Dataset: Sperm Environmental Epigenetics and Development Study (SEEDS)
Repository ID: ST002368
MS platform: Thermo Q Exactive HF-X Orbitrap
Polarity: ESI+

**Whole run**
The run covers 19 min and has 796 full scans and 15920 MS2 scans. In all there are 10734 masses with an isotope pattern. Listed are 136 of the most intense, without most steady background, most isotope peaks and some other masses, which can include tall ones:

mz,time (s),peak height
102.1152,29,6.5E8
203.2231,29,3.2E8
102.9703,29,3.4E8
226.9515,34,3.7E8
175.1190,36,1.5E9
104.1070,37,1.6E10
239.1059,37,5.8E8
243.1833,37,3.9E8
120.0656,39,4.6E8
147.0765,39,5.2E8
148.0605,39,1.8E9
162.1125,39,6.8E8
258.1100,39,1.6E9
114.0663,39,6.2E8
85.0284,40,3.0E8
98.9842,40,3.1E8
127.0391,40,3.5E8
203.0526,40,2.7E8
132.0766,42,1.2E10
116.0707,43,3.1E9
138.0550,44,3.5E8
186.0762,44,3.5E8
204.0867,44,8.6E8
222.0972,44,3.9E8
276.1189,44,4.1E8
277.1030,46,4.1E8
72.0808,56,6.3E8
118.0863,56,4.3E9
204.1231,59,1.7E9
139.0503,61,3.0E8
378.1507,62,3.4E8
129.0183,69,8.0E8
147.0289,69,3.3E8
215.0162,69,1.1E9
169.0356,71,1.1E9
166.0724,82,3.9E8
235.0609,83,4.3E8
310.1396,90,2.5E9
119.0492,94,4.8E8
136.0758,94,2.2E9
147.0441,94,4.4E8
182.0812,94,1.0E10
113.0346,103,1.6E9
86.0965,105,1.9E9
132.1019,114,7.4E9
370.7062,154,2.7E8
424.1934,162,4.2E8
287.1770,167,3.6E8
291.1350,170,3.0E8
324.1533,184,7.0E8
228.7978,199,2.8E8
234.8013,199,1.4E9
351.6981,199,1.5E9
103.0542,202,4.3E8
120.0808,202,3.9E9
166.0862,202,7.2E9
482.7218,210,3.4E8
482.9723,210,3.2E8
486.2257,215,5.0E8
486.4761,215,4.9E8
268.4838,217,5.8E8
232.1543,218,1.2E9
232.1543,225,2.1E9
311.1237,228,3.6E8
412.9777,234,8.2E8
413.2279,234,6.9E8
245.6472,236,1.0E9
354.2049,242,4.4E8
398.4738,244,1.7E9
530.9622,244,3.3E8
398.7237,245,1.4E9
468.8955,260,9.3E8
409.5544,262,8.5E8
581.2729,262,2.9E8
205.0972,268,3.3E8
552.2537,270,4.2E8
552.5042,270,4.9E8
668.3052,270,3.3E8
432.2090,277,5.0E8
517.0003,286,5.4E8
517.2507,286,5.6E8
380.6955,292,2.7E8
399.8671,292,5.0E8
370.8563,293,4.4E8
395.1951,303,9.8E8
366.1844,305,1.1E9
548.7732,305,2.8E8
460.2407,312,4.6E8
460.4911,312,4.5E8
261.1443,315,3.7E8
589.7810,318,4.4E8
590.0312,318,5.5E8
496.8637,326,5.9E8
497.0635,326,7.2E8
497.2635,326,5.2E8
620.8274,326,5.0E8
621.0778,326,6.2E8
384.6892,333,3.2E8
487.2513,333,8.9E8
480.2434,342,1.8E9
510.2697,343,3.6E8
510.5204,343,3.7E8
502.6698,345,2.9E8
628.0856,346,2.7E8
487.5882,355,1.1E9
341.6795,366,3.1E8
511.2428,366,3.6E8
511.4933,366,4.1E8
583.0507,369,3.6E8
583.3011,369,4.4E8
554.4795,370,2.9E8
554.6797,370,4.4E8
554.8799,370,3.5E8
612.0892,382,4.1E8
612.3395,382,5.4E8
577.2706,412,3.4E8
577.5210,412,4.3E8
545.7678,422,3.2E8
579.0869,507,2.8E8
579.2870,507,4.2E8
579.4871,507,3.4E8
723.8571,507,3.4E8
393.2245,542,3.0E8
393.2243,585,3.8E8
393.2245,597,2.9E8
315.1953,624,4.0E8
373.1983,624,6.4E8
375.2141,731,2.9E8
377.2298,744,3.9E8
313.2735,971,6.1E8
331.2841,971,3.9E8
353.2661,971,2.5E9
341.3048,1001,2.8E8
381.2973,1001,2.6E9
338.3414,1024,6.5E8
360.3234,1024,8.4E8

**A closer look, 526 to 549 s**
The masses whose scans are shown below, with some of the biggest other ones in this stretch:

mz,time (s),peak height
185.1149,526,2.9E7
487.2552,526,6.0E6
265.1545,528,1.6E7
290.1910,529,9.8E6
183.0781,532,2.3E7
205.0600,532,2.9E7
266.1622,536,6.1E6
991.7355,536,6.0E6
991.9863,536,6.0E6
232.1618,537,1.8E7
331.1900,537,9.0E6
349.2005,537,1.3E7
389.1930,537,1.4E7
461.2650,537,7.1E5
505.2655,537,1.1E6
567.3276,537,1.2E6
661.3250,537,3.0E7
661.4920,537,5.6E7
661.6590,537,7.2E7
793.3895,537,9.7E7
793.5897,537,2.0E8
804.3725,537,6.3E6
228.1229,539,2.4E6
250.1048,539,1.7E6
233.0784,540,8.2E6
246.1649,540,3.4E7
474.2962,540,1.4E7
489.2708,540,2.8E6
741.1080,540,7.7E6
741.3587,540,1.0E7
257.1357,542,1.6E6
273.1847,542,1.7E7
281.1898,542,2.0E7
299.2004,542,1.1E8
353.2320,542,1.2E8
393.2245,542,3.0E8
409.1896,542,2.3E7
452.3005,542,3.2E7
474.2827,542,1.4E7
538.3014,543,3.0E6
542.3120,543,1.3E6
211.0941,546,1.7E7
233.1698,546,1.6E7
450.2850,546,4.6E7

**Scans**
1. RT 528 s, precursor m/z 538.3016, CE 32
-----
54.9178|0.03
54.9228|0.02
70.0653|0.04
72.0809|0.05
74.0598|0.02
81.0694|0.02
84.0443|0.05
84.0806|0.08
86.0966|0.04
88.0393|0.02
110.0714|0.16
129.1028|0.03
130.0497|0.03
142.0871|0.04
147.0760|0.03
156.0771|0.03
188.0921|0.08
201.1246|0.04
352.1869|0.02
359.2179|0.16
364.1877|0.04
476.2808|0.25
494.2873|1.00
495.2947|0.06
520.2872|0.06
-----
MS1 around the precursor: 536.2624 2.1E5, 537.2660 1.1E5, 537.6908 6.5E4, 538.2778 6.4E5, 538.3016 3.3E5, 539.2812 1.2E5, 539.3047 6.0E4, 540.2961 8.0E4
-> Low-mass fragments fit 110.0714 C5H8N3+, 84.0806 C5H10N+, 84.0443 C4H6NO+, 72.0809 C4H10N+. Possible markers: 110.0714 (histidine immonium). The spectrum may be mixed.

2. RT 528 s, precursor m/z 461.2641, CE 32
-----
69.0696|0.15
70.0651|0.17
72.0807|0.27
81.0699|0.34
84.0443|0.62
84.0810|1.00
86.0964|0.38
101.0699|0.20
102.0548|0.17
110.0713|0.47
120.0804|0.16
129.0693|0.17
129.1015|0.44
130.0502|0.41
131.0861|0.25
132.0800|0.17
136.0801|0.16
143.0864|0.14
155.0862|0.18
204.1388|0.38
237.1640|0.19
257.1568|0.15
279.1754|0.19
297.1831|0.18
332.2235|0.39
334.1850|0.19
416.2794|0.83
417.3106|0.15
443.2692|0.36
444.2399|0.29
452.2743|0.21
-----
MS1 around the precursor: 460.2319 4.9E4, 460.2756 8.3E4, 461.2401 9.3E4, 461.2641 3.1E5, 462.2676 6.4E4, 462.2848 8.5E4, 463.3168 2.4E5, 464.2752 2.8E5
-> Tentative composition C25H37N2O6+. (p = 0.51).
Peaks:
m/z 444.2399 C25H34NO6+ loss of NH3
m/z 332.2235 C20H30NO3+
m/z 279.1754 C20H23O+
m/z 237.1640 C18H21+
m/z 204.1388 C13H18NO+
m/z 155.0862 C12H11+
m/z 143.0864 C11H11+
m/z 132.0800 C9H10N+
m/z 131.0861 C10H11+
m/z 130.0502 C5H8NO3+
m/z 129.1015 C6H13N2O+
m/z 129.0693 C10H9+
m/z 120.0804 C8H10N+
m/z 102.0548 C4H8NO2+
m/z 86.0964 C5H12N+
m/z 84.0810 C5H10N+
m/z 84.0443 C4H6NO+
m/z 81.0699 C6H9+
m/z 72.0807 C4H10N+
m/z 70.0651 C4H8N+
m/z 69.0696 C5H9+

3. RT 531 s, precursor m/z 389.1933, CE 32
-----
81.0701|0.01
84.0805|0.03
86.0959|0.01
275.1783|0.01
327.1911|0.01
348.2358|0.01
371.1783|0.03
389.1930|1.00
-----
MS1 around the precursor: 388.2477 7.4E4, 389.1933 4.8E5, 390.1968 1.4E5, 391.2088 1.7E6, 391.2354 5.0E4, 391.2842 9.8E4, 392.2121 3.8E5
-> Low-mass fragments fit 86.0959 C5H12N+, 84.0805 C5H10N+, 81.0701 C6H9+. Possible markers: 86.0959 (leucine or isoleucine immonium), 84.0805 (lysine or pipecolate immonium).

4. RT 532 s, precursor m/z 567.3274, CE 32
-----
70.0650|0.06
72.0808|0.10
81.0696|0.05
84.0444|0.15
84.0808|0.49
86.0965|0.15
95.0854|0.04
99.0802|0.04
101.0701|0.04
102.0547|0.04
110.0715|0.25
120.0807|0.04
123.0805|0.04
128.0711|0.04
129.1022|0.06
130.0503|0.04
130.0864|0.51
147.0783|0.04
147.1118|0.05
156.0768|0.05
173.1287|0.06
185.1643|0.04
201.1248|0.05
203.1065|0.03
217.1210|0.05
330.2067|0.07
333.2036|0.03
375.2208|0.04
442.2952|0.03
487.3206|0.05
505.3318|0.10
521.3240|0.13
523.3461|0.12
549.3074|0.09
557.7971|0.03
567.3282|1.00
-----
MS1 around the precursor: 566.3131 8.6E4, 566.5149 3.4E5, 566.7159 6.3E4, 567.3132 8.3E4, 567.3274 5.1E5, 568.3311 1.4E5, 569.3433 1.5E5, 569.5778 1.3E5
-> Low-mass fragments fit 173.1287 C8H17N2O2+, 156.0768 C6H10N3O2+, 130.0864 C6H12NO2+, 130.0503 C5H8NO3+, 129.1022 C6H13N2O+, 128.0711 C6H10NO2+, 123.0805 C8H11O+, 120.0807 C8H10N+, 110.0715 C5H8N3+, 102.0547 C4H8NO2+, 99.0802 C6H11O+, 95.0854 C7H11+, 86.0965 C5H12N+, 84.0808 C5H10N+, 84.0444 C4H6NO+, 81.0696 C6H9+, 72.0808 C4H10N+, 70.0650 C4H8N+. Possible markers: 110.0715 (histidine immonium), 86.0965 (leucine or isoleucine immonium), 84.0808 (lysine or pipecolate immonium).

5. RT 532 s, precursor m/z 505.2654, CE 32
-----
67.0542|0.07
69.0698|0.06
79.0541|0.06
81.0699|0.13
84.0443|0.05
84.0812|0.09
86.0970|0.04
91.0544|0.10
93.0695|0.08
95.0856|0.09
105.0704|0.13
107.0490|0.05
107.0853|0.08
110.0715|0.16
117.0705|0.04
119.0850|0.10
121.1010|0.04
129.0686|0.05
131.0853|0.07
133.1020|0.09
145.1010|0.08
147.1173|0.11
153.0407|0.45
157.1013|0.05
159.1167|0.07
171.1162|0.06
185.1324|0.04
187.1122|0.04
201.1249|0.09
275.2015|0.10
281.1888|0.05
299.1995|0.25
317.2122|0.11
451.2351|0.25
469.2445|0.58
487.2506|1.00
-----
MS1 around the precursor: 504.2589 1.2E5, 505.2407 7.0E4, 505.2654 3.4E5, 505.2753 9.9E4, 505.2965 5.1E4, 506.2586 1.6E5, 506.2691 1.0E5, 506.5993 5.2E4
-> Ion C25H37N4O7+, likely [M+H]+ of C25H36N4O7; structure open. (p = 0.80).
Peaks:
m/z 469.2445 C25H33N4O5+ loss of 2 H2O
m/z 451.2351 C25H31N4O4+ loss of 3 H2O
m/z 317.2122 C20H29O3+
m/z 299.1995 C18H25N3O+•
m/z 275.2015 C18H27O2+
m/z 187.1122 C13H15O+
m/z 185.1324 C14H17+
m/z 171.1162 C13H15+
m/z 159.1167 C12H15+
m/z 157.1013 C12H13+
m/z 153.0407 C5H5N4O2+
m/z 147.1173 C11H15+
m/z 145.1010 C11H13+
m/z 133.1020 C10H13+
m/z 131.0853 C10H11+
m/z 121.1010 C9H13+
m/z 119.0850 C9H11+
m/z 117.0705 C9H9+
m/z 110.0715 C5H8N3+
m/z 107.0853 C8H11+
m/z 107.0490 C7H7O+
m/z 105.0704 C8H9+
m/z 95.0856 C7H11+
m/z 93.0695 C7H9+
m/z 91.0544 C7H7+
m/z 86.0970 C5H12N+
m/z 84.0812 C5H10N+
m/z 84.0443 C4H6NO+
m/z 81.0699 C6H9+
m/z 79.0541 C6H7+
m/z 69.0698 C5H9+
m/z 67.0542 C5H7+

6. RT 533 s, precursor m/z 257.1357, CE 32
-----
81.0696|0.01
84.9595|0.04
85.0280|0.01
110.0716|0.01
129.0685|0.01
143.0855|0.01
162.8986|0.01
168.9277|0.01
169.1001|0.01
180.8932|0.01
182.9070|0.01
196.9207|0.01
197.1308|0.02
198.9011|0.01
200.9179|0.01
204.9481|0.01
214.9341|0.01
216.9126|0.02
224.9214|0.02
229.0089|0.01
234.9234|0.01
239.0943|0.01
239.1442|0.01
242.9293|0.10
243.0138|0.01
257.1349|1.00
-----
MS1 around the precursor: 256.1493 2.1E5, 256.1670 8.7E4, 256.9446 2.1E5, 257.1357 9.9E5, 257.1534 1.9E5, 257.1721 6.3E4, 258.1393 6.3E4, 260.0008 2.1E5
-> Likely inorganic or metal-containing ion. (p = 0.80)

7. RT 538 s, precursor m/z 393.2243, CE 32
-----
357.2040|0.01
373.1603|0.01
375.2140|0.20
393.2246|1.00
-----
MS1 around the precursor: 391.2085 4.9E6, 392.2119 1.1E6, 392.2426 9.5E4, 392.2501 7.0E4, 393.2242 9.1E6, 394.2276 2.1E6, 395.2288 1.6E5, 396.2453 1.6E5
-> Ion formula C20H34NaO6+; adduct and structure open. (p = 0.92).
Peaks:
m/z 393.2246 C20H34NaO6+ precursor
m/z 375.2140 C20H32NaO5+ loss of H2O
Candidates for C20H34O6 [M+Na]+, with the chance of each:
0.36 6-keto-PGF1a, CCCCCC(O)C=CC1C(O)CC(O)C1CC(=O)CCCCC(=O)O
0.06 grayanotoxin III, CC1(O)CC23CC(O)C4(O)C(CC(O)C4(C)C)C(C)(O)C2CCC1C3O
0.06 CC1(O)CC23CC1CCC2C(C)(O)C1CC(O)C(C)(C)C1(O)C(O)C3O
0.52 other

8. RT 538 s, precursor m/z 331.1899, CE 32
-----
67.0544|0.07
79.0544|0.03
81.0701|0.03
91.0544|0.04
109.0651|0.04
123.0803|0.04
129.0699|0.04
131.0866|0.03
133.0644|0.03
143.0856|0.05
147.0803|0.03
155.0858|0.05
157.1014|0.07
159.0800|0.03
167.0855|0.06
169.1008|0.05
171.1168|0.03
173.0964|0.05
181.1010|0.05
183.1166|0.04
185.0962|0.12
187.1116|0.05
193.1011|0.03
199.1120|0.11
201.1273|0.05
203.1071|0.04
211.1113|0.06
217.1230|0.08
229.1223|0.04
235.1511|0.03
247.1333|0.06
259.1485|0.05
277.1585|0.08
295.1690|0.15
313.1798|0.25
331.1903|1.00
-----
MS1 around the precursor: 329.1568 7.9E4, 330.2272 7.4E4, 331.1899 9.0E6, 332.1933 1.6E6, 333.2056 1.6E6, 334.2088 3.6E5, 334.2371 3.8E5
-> Ion formula C20H27O4+; adduct and structure open. (p = 1.00).
Peaks:
m/z 331.1903 C20H27O4+ precursor
m/z 313.1798 C20H25O3+ loss of H2O
m/z 295.1690 C20H23O2+ loss of 2 H2O
m/z 277.1585 C20H21O+ loss of 3 H2O
m/z 259.1485 C20H19+
m/z 247.1333 C15H19O3+ loss of C5H8O
m/z 229.1223 C15H17O2+
m/z 217.1230 C14H17O2+
m/z 211.1113 C15H15O+
m/z 203.1071 C13H15O2+
m/z 201.1273 C14H17O+
m/z 199.1120 C14H15O+
m/z 187.1116 C13H15O+
m/z 185.0962 C13H13O+
m/z 183.1166 C14H15+
m/z 181.1010 C14H13+
m/z 173.0964 C12H13O+
m/z 171.1168 C13H15+
m/z 169.1008 C13H13+
m/z 167.0855 C13H11+
m/z 159.0800 C11H11O+
m/z 157.1014 C12H13+
m/z 155.0858 C12H11+
m/z 147.0803 C10H11O+
m/z 143.0856 C11H11+
m/z 133.0644 C9H9O+
m/z 131.0866 C10H11+
m/z 129.0699 C10H9+
m/z 123.0803 C8H11O+
m/z 109.0651 C7H9O+
m/z 91.0544 C7H7+
m/z 81.0701 C6H9+
m/z 79.0544 C6H7+
m/z 67.0544 C5H7+

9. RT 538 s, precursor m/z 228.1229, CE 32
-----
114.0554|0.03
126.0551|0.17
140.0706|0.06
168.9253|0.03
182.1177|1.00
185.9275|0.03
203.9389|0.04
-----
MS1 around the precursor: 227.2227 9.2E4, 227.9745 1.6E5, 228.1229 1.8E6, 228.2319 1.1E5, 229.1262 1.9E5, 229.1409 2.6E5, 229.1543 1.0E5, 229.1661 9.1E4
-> Ion C11H18NO4+, likely [M+H]+ of C11H17NO4; structure open. (p = 0.96). Class: Carboxylic acids and derivatives.
Peaks:
m/z 182.1177 C10H16NO2+ loss of CH2O2
m/z 140.0706 C7H10NO2+ loss of C4H8O2
m/z 126.0551 C6H8NO2+
Candidates for C11H17NO4 [M+H]+, with the chance of each:
0.14 2-(2,6-dioxopiperidin-1-yl)-4-methylpentanoic acid, CC(C)CC(C(=O)O)N1C(=O)CCCC1=O
0.14 2-(2,6-dioxopiperidin-1-yl)-3-methylpentanoic acid, CCC(C)C(C(=O)O)N1C(=O)CCCC1=O
0.08 2-(2,6-dioxopiperidin-1-yl)hexanoic acid, CCCCC(C(=O)O)N1C(=O)CCCC1=O
0.64 other

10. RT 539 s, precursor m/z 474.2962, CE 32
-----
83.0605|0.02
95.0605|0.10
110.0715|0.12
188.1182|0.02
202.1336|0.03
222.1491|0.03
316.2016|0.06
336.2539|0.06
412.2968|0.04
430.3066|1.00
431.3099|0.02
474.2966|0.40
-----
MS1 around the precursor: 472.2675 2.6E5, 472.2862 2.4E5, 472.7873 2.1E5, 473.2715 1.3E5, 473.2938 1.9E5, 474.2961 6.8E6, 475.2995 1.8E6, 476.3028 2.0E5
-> Ion formula C26H40N3O5+; adduct and structure open. (p = 0.91).
Peaks:
m/z 474.2966 C26H40N3O5+ precursor
m/z 430.3066 C25H40N3O3+ loss of CO2
m/z 412.2968 C25H38N3O2+ loss of CH2O3
m/z 336.2539 C20H34NO3+
m/z 316.2016 C18H26N3O2+
m/z 110.0715 C5H8N3+
m/z 95.0605 C5H7N2+

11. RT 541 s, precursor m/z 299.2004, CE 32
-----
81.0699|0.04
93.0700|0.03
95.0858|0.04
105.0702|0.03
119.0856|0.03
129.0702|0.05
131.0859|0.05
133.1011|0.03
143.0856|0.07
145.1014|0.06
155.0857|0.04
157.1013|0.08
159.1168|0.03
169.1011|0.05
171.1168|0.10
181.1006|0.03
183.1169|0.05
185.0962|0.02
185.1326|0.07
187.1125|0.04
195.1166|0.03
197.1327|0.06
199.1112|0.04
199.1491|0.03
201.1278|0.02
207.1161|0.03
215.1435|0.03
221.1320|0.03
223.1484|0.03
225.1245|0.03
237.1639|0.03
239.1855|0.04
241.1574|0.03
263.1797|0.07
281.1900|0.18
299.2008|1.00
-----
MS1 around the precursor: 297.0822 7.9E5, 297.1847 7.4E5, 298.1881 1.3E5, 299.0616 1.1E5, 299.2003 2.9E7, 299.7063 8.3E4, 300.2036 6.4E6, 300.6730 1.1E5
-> Ion formula C20H27O2+; adduct and structure open. (p = 1.00).
Peaks:
m/z 299.2008 C20H27O2+ precursor
m/z 281.1900 C20H25O+ loss of H2O
m/z 263.1797 C20H23+ loss of 2 H2O
m/z 237.1639 C18H21+ loss of C2H6O2
m/z 223.1484 C17H19+ loss of C3H8O2
m/z 221.1320 C17H17+
m/z 215.1435 C15H19O+ loss of C5H8O
m/z 201.1278 C14H17O+ loss of C6H10O
m/z 199.1491 C15H19+
m/z 199.1112 C14H15O+
m/z 197.1327 C15H17+
m/z 195.1166 C15H15+
m/z 187.1125 C13H15O+
m/z 185.1326 C14H17+
m/z 185.0962 C13H13O+
m/z 183.1169 C14H15+
m/z 181.1006 C14H13+
m/z 171.1168 C13H15+
m/z 169.1011 C13H13+
m/z 159.1168 C12H15+
m/z 157.1013 C12H13+
m/z 155.0857 C12H11+
m/z 145.1014 C11H13+
m/z 143.0856 C11H11+
m/z 133.1011 C10H13+
m/z 131.0859 C10H11+
m/z 129.0702 C10H9+
m/z 119.0856 C9H11+
m/z 105.0702 C8H9+
m/z 95.0858 C7H11+
m/z 93.0700 C7H9+
m/z 81.0699 C6H9+

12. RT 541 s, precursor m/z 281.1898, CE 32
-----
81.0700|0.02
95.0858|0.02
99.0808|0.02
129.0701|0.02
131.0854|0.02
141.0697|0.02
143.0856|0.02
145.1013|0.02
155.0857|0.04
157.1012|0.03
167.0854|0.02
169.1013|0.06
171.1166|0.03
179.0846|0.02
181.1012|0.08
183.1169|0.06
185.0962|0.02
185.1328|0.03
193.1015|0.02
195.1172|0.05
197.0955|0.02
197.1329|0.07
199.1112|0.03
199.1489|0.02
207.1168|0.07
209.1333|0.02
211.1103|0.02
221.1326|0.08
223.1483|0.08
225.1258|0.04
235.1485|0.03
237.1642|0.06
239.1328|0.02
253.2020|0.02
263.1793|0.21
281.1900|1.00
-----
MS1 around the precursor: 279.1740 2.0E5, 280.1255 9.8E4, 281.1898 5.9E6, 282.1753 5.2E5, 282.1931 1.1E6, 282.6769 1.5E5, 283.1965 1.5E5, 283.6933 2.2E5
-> Comes out with scan 11, whose fragments include this mass, so it may be a piece formed before the scan. Without that clue: Ion formula C20H25O+; adduct and structure open. (p = 0.99).
Peaks:
m/z 281.1900 C20H25O+ precursor
m/z 263.1793 C20H23+ loss of H2O
m/z 237.1642 C18H21+ loss of C2H4O
m/z 235.1485 C18H19+ loss of C2H6O
m/z 223.1483 C17H19+ loss of C3H6O
m/z 221.1326 C17H17+ loss of C3H8O
m/z 209.1333 C16H17+ loss of C4H8O
m/z 207.1168 C16H15+ loss of C4H10O
m/z 199.1489 C15H19+ loss of C5H6O
m/z 199.1112 C14H15O+ loss of C6H10
m/z 197.1329 C15H17+ loss of C5H8O
m/z 197.0955 C14H13O+ loss of C6H12
m/z 195.1172 C15H15+ loss of C5H10O
m/z 193.1015 C15H13+ loss of C5H12O
m/z 185.1328 C14H17+ loss of C6H8O
m/z 185.0962 C13H13O+ loss of C7H12
m/z 183.1169 C14H15+ loss of C6H10O
m/z 181.1012 C14H13+
m/z 171.1166 C13H15+
m/z 169.1013 C13H13+
m/z 167.0854 C13H11+
m/z 157.1012 C12H13+
m/z 155.0857 C12H11+
m/z 145.1013 C11H13+
m/z 143.0856 C11H11+
m/z 141.0697 C11H9+
m/z 131.0854 C10H11+
m/z 129.0701 C10H9+
m/z 99.0808 C6H11O+
m/z 95.0858 C7H11+
m/z 81.0700 C6H9+

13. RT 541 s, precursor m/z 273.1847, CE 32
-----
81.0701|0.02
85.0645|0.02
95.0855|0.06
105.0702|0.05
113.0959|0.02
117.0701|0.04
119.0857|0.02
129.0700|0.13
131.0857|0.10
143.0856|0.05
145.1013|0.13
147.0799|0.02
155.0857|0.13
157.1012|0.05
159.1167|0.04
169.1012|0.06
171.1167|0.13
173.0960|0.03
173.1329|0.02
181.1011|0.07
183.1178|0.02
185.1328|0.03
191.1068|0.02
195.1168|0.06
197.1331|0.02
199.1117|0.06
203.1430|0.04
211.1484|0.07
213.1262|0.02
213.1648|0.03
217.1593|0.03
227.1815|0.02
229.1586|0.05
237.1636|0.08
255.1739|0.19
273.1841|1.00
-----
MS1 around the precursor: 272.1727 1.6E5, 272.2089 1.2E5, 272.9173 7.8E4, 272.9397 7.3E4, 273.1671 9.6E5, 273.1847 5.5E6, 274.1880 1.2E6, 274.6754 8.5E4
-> Ion formula C18H25O2+; adduct and structure open. (p = 1.00).
Peaks:
m/z 273.1841 C18H25O2+ precursor
m/z 255.1739 C18H23O+ loss of H2O
m/z 237.1636 C18H21+ loss of 2 H2O
m/z 229.1586 C16H21O+ loss of C2H4O
m/z 217.1593 C15H21O+ loss of C3H4O
m/z 213.1648 C16H21+ loss of C2H4O2
m/z 211.1484 C16H19+ loss of C2H6O2
m/z 203.1430 C14H19O+ loss of C4H6O
m/z 199.1117 C14H15O+ loss of C4H10O
m/z 197.1331 C15H17+ loss of C3H8O2
m/z 195.1168 C15H15+
m/z 191.1068 C12H15O2+ loss of C6H10
m/z 185.1328 C14H17+ loss of C4H8O2
m/z 183.1178 C14H15+ loss of C4H10O2
m/z 173.1329 C13H17+
m/z 173.0960 C12H13O+
m/z 171.1167 C13H15+
m/z 169.1012 C13H13+
m/z 159.1167 C12H15+
m/z 157.1012 C12H13+
m/z 155.0857 C12H11+
m/z 147.0799 C10H11O+
m/z 145.1013 C11H13+
m/z 143.0856 C11H11+
m/z 131.0857 C10H11+
m/z 129.0700 C10H9+
m/z 119.0857 C9H11+
m/z 117.0701 C9H9+
m/z 113.0959 C7H13O+
m/z 105.0702 C8H9+
m/z 95.0855 C7H11+
m/z 85.0645 C5H9O+
m/z 81.0701 C6H9+

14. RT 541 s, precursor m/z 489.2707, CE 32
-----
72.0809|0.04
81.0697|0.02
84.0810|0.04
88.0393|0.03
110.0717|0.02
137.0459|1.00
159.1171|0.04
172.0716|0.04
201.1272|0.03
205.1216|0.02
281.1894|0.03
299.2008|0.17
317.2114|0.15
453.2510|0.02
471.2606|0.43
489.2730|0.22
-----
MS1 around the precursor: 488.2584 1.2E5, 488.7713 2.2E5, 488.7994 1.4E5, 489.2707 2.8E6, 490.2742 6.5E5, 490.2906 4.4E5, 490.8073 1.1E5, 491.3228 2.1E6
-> Tentative composition C25H37N4O6+. (p = 0.69).
Peaks:
m/z 489.2730 C25H37N4O6+ precursor
m/z 471.2606 C25H35N4O5+ loss of H2O
m/z 317.2114 C20H29O3+
m/z 299.2008 C20H27O2+
m/z 159.1171 C12H15+
m/z 137.0459 C5H5N4O+
m/z 72.0809 C4H10N+

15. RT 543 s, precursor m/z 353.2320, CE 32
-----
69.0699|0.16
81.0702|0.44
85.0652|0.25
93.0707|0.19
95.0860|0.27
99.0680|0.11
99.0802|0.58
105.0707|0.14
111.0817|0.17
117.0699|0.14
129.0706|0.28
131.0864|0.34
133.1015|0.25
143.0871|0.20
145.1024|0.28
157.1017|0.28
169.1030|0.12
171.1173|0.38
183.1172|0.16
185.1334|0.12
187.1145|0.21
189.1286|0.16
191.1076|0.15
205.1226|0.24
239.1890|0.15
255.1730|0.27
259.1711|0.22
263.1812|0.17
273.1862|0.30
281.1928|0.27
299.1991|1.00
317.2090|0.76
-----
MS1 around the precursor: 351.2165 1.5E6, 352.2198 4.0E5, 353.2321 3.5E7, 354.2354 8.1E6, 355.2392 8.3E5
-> Ion formula C20H33O5+; adduct and structure open. (p = 1.00).
Peaks:
m/z 273.1862 C18H25O2+
m/z 205.1226 C13H17O2+
m/z 191.1076 C12H15O2+
m/z 189.1286 C13H17O+
m/z 185.1334 C14H17+
m/z 183.1172 C14H15+
m/z 171.1173 C13H15+
m/z 157.1017 C12H13+
m/z 133.1015 C10H13+
m/z 131.0864 C10H11+
m/z 129.0706 C10H9+
m/z 117.0699 C9H9+
m/z 105.0707 C8H9+
m/z 99.0802 C6H11O+
m/z 95.0860 C7H11+
m/z 93.0707 C7H9+
m/z 85.0652 C5H9O+
m/z 81.0702 C6H9+
m/z 69.0699 C5H9+

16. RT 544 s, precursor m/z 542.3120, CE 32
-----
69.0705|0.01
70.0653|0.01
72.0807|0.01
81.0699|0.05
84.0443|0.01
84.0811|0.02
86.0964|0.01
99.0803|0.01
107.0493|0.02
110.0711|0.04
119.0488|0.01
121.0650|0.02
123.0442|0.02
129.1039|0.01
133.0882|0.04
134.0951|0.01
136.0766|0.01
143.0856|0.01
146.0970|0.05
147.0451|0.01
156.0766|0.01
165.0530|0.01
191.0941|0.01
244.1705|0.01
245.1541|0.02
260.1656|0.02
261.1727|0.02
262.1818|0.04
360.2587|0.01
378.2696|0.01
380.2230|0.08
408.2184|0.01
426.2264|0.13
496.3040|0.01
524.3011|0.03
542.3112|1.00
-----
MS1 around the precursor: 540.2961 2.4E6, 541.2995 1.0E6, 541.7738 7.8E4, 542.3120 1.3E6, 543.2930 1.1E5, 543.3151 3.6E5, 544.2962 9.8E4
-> Precursor loses H2O to 524.3011. Low-mass fragments fit 156.0766 C6H10N3O2+, 146.0970 C10H12N+, 143.0856 C11H11+, 123.0442 C7H7O2+, 121.0650 C8H9O+, 110.0711 C5H8N3+, 107.0493 C7H7O+, 99.0803 C6H11O+, 86.0964 C5H12N+, 84.0811 C5H10N+, 84.0443 C4H6NO+, 81.0699 C6H9+, 72.0807 C4H10N+, 70.0653 C4H8N+, 69.0705 C5H9+. Possible markers: 110.0711 (histidine immonium), 84.0811 (lysine or pipecolate immonium).

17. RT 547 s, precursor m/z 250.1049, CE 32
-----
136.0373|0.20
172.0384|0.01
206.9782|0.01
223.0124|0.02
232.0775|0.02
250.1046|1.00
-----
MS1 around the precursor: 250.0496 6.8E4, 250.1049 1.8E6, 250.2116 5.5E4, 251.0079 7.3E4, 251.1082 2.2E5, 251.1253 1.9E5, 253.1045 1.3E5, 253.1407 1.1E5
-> Appears at about the same time as scan 9, and the two masses fit one molecule, C11H17NO4, as [M+H]+ there and [M+Na]+ here. So this ion is probably C11H17NNaO4+.
Peaks:
m/z 250.1046 C11H17NNaO4+ precursor
m/z 136.0373 C5H7NNaO2+

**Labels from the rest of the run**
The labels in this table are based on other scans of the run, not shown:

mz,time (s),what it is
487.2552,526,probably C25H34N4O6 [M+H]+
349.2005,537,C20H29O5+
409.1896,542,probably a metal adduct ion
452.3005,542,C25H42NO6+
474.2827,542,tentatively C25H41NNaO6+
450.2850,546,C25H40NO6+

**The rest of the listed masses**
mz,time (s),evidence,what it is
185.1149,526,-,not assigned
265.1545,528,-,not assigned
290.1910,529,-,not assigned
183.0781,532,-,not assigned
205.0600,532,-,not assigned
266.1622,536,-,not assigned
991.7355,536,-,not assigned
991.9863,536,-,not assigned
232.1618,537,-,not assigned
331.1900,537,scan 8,C20H27O4+
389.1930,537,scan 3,not assigned
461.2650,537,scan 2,tentatively C25H37N2O6+
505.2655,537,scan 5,probably C25H36N4O7 [M+H]+
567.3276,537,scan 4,not assigned
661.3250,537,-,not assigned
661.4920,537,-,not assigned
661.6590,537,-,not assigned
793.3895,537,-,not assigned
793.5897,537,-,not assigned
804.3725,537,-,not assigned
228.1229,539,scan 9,probably C11H17NO4 [M+H]+
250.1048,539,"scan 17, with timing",probably [M+Na]+ of the molecule that gives 228.1229 (C11H17NO4)
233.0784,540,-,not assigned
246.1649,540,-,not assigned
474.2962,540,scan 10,C26H40N3O5+
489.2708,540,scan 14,tentatively C25H37N4O6+
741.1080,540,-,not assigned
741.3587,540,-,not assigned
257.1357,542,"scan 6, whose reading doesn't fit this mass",not assigned
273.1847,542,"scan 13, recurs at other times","C18H25O2+ (perhaps background, or a peak's tail)"
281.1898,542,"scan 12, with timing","C20H25O+, probably an in-source fragment of the molecule that gives 299.2004 (C20H27O2+)"
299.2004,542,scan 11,C20H27O2+
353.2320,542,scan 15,C20H33O5+
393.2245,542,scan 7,C20H34NaO6+
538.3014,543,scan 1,not assigned
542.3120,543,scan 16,not assigned
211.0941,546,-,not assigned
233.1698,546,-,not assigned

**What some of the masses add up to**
- At 539 s, 2 masses probably come from one molecule, C11H17NO4: 228.1229 [M+H]+ and 250.1048 [M+Na]+.